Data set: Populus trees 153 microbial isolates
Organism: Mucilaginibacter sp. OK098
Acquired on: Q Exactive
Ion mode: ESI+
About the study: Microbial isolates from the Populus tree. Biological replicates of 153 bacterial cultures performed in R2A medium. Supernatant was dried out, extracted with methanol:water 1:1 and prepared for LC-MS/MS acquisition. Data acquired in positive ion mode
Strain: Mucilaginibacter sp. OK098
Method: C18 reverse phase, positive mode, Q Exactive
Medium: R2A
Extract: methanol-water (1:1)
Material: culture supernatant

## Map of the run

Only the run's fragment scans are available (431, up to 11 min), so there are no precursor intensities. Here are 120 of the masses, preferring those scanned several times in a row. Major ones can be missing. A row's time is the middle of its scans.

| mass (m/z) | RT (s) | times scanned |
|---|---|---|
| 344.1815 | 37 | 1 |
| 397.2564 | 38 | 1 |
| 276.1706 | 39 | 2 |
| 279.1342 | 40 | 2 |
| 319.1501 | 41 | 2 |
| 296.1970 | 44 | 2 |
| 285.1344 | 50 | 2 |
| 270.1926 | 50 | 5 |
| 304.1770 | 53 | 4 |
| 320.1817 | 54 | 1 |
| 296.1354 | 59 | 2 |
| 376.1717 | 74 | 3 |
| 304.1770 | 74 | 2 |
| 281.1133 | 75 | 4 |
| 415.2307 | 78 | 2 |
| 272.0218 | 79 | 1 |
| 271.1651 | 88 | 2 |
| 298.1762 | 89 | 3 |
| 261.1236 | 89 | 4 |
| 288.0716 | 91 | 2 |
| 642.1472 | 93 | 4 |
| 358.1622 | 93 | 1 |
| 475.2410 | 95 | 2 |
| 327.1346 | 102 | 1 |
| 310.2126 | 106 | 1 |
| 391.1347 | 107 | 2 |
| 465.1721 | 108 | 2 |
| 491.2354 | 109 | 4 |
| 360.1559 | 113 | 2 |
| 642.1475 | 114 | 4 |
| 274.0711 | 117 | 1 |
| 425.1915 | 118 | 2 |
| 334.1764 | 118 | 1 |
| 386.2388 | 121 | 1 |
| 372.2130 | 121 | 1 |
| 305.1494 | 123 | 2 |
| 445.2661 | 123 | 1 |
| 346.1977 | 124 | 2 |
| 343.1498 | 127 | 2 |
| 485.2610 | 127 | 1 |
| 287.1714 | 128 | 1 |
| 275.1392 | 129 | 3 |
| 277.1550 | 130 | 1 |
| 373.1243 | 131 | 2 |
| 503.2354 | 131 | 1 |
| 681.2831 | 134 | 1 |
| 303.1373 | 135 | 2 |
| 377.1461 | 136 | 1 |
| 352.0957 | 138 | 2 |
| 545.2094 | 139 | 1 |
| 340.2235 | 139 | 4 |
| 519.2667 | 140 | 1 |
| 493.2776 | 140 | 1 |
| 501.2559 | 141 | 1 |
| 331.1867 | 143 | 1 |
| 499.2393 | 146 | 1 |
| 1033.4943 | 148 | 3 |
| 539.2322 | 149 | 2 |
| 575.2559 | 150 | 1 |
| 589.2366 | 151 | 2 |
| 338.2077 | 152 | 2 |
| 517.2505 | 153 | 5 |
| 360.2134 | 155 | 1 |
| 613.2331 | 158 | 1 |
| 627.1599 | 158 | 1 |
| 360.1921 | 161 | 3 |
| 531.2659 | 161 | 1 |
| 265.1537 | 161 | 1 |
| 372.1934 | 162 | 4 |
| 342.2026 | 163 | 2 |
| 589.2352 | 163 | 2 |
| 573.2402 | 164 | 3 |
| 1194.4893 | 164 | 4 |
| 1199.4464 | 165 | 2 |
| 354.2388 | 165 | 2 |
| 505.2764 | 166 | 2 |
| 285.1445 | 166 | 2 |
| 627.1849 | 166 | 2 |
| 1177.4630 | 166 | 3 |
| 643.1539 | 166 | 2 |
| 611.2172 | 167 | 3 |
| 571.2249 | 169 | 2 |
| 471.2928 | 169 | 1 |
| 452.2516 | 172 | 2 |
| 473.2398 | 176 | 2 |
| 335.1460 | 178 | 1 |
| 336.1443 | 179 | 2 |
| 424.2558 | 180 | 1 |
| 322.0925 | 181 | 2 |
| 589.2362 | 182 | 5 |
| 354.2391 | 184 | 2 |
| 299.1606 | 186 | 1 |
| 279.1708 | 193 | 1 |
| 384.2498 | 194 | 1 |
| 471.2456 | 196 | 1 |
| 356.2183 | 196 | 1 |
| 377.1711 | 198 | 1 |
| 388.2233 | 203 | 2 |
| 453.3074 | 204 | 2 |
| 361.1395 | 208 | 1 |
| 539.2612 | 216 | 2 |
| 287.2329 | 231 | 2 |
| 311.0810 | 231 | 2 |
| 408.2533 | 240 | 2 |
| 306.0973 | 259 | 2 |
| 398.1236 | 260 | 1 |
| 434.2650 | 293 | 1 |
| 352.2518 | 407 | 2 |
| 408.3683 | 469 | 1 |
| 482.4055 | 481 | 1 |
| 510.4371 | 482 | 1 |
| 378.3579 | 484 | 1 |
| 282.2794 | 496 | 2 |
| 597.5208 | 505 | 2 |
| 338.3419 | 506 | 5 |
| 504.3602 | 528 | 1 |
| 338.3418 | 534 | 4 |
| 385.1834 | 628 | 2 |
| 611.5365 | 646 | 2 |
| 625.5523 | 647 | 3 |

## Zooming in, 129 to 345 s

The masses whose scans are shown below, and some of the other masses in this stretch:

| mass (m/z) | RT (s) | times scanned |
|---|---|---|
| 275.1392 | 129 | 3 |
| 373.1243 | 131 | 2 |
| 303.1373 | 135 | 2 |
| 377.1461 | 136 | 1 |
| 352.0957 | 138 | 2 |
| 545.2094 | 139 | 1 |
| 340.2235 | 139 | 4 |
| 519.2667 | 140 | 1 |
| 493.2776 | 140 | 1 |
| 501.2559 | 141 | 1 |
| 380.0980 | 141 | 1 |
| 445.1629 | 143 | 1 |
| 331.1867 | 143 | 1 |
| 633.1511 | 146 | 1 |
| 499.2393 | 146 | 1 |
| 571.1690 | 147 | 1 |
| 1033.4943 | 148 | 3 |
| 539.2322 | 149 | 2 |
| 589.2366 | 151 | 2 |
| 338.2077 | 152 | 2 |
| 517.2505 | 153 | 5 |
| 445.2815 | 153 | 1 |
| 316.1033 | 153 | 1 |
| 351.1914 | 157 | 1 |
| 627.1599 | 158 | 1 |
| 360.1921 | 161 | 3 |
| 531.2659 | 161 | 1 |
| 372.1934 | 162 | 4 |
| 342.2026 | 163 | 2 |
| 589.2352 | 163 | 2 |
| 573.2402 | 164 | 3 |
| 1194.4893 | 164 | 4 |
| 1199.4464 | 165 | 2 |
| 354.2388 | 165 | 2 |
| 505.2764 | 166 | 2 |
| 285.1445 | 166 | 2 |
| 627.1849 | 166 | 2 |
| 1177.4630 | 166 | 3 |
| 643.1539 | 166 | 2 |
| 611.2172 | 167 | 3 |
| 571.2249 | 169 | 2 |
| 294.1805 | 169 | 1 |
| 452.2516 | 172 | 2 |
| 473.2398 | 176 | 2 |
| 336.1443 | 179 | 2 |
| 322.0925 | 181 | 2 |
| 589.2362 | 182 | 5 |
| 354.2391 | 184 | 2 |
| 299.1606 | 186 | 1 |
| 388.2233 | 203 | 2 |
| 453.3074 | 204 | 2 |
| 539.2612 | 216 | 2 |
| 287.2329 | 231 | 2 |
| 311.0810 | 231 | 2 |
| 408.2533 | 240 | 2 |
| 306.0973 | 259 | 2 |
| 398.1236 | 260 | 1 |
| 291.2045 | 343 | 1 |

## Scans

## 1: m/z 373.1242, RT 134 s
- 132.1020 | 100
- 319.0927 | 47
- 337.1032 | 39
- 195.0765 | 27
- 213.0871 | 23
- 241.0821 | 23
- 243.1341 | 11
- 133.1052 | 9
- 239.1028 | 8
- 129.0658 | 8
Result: Mass differences fit 2 H2O to 337.1032, 3 H2O to 319.0927, C5H8O4 to 241.0821. Peaks explained: 337.1032 C15H17N2O7+, 319.0927 C15H15N2O6+, 241.0821 C10H13N2O5+, 213.0871 C9H13N2O4+, 195.0765 C9H11N2O3+, 132.1020 C6H14NO2+. Likely formula C15H20N2O9 ([M+H]+, ion C15H21N2O9+). (p = 0.89)

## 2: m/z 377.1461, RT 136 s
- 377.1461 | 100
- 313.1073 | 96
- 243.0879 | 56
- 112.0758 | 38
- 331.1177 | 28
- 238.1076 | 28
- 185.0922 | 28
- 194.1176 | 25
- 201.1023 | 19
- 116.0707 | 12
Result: Assigned product ions: 243.0879 C12H11N4O2+, 238.1076 C12H16NO4+, 201.1023 C12H13N2O+, 194.1176 C11H16NO2+, 185.0922 C8H13N2O3+, 112.0758 C6H10NO+. [M+H]+ of C17H20N4O6: Riboflavin, Cc1cc2nc3c(=O)[nH]c(=O)nc-3n(CC(O)C(O)C(O)CO)c2cc1C, or an isomer much like it. (p = 0.97)

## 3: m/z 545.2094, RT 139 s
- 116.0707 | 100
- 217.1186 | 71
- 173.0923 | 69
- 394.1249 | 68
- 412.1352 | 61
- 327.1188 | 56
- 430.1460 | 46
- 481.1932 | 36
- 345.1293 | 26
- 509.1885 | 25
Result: Assigned product ions: 217.1186 C9H17N2O4+, 116.0707 C5H10NO2+. Likely formula C22H32N4O12 ([M+H]+, ion C22H33N4O12+). (p = 0.99)

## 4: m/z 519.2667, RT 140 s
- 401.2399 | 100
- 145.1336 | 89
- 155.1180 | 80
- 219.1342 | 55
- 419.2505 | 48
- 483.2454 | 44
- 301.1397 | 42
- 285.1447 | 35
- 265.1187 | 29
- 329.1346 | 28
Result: Assigned ions: 483.2454 C22H35N4O8+, 419.2505 C18H35N4O7+, 301.1397 C13H21N2O6+, 219.1342 C9H19N2O4+, 155.1180 C8H15N2O+, 145.1336 C7H17N2O+. Likely formula C22H38N4O10 ([M+H]+, ion C22H39N4O10+). (p = 0.98)

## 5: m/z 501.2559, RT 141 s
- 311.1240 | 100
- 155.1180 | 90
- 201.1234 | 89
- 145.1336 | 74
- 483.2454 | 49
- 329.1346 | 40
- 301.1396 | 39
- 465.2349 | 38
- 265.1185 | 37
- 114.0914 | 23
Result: Comes out with scan 4, and together they fit one molecule, C22H38N4O10, as [M+H]+ there and [M+H-H2O]+ here. That would make the ion C22H37N4O9+.

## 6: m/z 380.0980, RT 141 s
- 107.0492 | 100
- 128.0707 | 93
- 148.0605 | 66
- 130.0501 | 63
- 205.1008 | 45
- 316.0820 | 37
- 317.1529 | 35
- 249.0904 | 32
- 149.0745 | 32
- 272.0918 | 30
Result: The ion is C17H18NO9+. (p = 0.97) Likely class: Carboxylic acids and derivatives.

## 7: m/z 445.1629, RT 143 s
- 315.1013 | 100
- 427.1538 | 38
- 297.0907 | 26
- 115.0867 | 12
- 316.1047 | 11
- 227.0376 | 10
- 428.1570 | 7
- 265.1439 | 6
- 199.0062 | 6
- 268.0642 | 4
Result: Mass differences fit H2O to 427.1538. Small ions: 115.0867 C5H11N2O+. Tentative formulas, best first: C19H29N2O8S+, score 0.24. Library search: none.

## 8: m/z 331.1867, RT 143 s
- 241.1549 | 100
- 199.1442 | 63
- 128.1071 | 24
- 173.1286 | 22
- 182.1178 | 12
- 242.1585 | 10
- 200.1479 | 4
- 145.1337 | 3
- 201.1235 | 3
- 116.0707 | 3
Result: Fragments: 241.1549 C12H21N2O3+, 199.1442 C10H19N2O2+. Likely formula C15H26N2O6 ([M+H]+, ion C15H27N2O6+). (p = 0.74)

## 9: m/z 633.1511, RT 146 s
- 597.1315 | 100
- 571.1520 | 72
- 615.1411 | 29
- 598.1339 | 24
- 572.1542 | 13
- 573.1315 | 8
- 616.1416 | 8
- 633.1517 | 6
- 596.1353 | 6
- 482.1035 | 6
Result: Assigned ions: 615.1411 C24H28FN4O12S+, 597.1315 C24H26FN4O11S+, 571.1520 C23H28FN4O10S+. Level 4: C24H29FN4O13S | [M+H]+.

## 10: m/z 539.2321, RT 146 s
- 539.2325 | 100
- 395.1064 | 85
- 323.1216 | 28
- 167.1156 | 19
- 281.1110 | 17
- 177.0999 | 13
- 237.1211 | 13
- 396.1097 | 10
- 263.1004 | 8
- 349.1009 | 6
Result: Peaks explained: 395.1064 C15H20N2NaO9+, 323.1216 C13H20N2NaO6+. Likely formula C22H36N4O10 ([M+Na]+, ion C22H36N4NaO10+). (p = 0.95).
Ranked candidates for C22H36N4O10 [M+Na]+:
- CC(=O)NCCCCCNC(=O)C(O)(CC(=O)O)CC(=O)NCCCCCN(O)C(=O)C=CC(=O)O (in silico): 0.12
- other: 0.88

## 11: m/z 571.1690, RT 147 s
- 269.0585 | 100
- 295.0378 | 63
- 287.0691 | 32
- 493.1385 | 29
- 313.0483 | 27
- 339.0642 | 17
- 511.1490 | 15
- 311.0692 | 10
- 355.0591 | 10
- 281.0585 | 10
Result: Peaks explained: 511.1490 C22H20FN8O6+, 493.1385 C22H18FN8O5+. C24H24FN8O8+ fits the precursor's mass; [M+H]+ of C24H23FN8O8. Structure not assigned.

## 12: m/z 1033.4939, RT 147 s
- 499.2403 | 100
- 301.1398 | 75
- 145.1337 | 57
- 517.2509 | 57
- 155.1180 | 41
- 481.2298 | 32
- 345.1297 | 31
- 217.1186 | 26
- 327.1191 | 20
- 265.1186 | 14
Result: Comes out with scan 10, and the two masses fit one molecule, C22H36N4O10, as [M+Na]+ there and [2M+H]+ here. So this ion is probably C44H73N8O20+.

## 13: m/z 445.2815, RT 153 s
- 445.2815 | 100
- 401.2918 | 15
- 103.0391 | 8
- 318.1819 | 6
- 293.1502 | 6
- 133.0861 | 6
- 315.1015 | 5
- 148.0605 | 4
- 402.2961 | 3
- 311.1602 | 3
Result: Mass differences fit CO2 to 401.2918. Fragment formulas: 401.2918 C23H37N4O2+, 318.1819 C17H24N3O3+, 293.1502 C15H21N2O4+, 148.0605 C5H10NO4+, 103.0391 C4H7O3+. Tentative composition C24H37N4O4+. (p = 0.64)

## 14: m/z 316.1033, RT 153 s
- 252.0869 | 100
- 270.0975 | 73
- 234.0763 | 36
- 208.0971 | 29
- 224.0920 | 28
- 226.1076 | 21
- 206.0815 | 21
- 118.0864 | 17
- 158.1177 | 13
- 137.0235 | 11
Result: Fragments: 270.0975 C12H16NO6+, 252.0869 C12H14NO5+, 234.0763 C12H12NO4+. Likely formula C13H17NO8 ([M+H]+, ion C13H18NO8+). (p = 0.99)

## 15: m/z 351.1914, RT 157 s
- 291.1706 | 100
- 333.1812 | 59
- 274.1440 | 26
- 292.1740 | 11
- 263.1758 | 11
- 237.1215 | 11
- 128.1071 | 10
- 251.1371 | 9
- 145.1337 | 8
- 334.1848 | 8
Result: Fragment formulas: 333.1812 C18H25N2O4+, 291.1706 C16H23N2O3+, 274.1440 C16H20NO3+, 263.1758 C15H23N2O2+, 145.1337 C7H17N2O+, 128.1071 C7H14NO+. Likely formula C18H26N2O5 ([M+H]+, ion C18H27N2O5+). (p = 0.82)

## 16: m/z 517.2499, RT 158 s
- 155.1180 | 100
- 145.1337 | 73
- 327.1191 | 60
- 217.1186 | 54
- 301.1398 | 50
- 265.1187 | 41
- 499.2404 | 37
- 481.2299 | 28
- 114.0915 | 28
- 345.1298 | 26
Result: Appears at about the same time as scan 10, and the two masses fit one molecule, C22H36N4O10, as [M+Na]+ there and [M+H]+ here. So this ion is probably C22H37N4O10+.
Ranked candidates for C22H36N4O10 [M+H]+:
- CC(=O)NCCCCCNC(=O)C(O)(CC(=O)O)CC(=O)NCCCCCN(O)C(=O)C=CC(=O)O (in silico): 0.14
- other: 0.86

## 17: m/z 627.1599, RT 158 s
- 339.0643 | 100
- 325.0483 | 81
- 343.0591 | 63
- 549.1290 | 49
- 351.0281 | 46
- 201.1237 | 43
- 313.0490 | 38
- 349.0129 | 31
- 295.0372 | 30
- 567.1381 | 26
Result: Mass differences fit C2H4O2 to 567.1381. Tentative formulas, best first: C25H31N4O13S+, score 0.12. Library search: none.

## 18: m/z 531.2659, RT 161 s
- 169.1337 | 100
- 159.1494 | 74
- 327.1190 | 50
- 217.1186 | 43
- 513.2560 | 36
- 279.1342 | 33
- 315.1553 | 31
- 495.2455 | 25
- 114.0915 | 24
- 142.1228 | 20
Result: Assigned product ions: 327.1190 C14H19N2O7+, 217.1186 C9H17N2O4+, 169.1337 C9H17N2O+, 159.1494 C8H19N2O+. Likely formula C23H38N4O10 ([M+H]+, ion C23H39N4O10+). (p = 0.96)

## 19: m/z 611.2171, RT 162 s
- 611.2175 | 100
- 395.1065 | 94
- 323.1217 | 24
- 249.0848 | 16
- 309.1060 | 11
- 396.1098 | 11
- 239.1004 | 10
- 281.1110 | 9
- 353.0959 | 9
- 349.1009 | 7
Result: Assigned product ions: 395.1065 C15H20N2NaO9+, 323.1217 C13H20N2NaO6+, 309.1060 C12H18N2NaO6+, 249.0848 C10H14N2NaO4+. Likely formula C24H36N4O13 ([M+Na]+, ion C24H36N4NaO13+). (p = 0.95)

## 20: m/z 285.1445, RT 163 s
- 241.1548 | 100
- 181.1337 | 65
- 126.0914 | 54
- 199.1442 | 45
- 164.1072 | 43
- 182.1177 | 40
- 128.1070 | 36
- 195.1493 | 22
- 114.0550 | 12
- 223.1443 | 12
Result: Fragment formulas: 241.1548 C12H21N2O3+, 181.1337 C10H17N2O+, 126.0914 C7H12NO+. The ion is C13H21N2O5+. (p = 0.93)

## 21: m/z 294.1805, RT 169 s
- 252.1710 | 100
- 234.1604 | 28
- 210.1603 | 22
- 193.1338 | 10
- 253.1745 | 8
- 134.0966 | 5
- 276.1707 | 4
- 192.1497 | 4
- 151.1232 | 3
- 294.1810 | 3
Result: Mass differences fit C2H2O to 252.1710, C2H4O2 to 234.1604. Assigned ions: 252.1710 C13H22N3O2+, 234.1604 C13H20N3O+. Likely formula C15H23N3O3 ([M+H]+, ion C15H24N3O3+). (p = 0.80)

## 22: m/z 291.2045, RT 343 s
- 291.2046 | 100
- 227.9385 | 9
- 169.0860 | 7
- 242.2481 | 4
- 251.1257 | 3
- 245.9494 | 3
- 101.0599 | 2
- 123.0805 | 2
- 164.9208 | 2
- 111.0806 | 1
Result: Small ions: 123.0805 C8H11O+, 111.0806 C7H11O+, 101.0599 C5H9O2+. No confident formula. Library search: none.

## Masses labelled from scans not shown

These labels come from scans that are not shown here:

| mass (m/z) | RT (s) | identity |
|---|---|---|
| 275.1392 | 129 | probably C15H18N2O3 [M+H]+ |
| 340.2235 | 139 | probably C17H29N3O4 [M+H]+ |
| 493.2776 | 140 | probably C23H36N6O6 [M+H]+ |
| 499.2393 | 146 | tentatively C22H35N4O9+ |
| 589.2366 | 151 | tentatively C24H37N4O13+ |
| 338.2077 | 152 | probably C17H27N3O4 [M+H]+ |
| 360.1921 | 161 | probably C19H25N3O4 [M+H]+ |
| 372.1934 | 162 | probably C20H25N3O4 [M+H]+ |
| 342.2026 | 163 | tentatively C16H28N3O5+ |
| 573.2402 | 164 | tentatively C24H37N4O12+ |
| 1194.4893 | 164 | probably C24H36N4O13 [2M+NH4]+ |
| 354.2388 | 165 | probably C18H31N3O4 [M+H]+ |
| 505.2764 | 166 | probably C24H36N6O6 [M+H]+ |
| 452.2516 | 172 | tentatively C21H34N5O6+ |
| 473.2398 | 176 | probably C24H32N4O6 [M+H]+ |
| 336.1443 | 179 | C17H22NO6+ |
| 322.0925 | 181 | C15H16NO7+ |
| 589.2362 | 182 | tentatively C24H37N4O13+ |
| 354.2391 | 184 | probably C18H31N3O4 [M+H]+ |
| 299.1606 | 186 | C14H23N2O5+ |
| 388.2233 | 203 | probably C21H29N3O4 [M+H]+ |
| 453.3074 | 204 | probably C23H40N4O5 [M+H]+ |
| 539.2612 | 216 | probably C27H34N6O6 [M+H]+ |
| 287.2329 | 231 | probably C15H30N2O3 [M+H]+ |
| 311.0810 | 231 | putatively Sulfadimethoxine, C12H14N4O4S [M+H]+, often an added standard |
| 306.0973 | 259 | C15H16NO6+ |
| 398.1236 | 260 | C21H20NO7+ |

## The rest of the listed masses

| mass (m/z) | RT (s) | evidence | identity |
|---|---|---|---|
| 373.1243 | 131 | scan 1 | probably C15H20N2O9 [M+H]+ |
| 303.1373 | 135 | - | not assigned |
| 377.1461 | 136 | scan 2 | Riboflavin or an isomer, C17H20N4O6 [M+H]+ |
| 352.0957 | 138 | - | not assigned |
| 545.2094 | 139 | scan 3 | probably C22H32N4O12 [M+H]+ |
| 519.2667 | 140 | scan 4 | probably C22H38N4O10 [M+H]+ |
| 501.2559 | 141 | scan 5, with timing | probably [M+H-H2O]+ of the molecule that gives 519.2667 (C22H38N4O10) |
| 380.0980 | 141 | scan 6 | C17H18NO9+ |
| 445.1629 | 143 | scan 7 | not assigned |
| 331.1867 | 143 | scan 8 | probably C15H26N2O6 [M+H]+ |
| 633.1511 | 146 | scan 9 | probably C24H29FN4O13S [M+H]+ |
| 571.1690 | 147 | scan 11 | probably C24H23FN8O8 [M+H]+ |
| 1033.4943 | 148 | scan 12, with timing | probably [2M+H]+ of the molecule that gives 517.2505 (C22H36N4O10) |
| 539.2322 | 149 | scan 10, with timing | probably [M+Na]+ of the molecule that gives 517.2505 (C22H36N4O10) |
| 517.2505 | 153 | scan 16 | probably C22H36N4O10 [M+H]+ |
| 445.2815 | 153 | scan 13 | tentatively C24H37N4O4+ |
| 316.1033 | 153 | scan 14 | probably C13H17NO8 [M+H]+ |
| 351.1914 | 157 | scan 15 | probably C18H26N2O5 [M+H]+ |
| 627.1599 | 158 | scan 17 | not assigned |
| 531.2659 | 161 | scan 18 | probably C23H38N4O10 [M+H]+ |
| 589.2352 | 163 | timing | probably [M+H]+ of the molecule that gives 611.2172 (C24H36N4O13) |
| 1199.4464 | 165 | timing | probably [2M+Na]+ of the molecule that gives 611.2172 (C24H36N4O13) |
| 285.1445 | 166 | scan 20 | C13H21N2O5+ |
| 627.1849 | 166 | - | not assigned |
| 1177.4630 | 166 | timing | probably [2M+H]+ of the molecule that gives 611.2172 (C24H36N4O13) |
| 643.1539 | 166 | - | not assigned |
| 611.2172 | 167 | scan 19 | probably C24H36N4O13 [M+Na]+ |
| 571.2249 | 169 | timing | probably [M+H-H2O]+ of the molecule that gives 1194.4893 (C24H36N4O13) |
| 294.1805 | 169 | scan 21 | probably C15H23N3O3 [M+H]+ |
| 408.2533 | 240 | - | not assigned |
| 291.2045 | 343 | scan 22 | not assigned |

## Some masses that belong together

- At 140 s, 2 masses probably come from one molecule, C22H38N4O10: 519.2667 [M+H]+ and 501.2559 [M+H-H2O]+.
- At 153 s, 3 masses probably come from one molecule, C22H36N4O10: 517.2505 [M+H]+, 539.2322 [M+Na]+ and 1033.4943 [2M+H]+.
- At 164 s, 2 masses probably come from one molecule, C24H36N4O13: 1194.4893 [2M+NH4]+ and 571.2249 [M+H-H2O]+.
- At 167 s, 4 masses probably come from one molecule, C24H36N4O13: 611.2172 [M+Na]+, 589.2352 [M+H]+, 1177.4630 [2M+H]+ and 1199.4464 [2M+Na]+.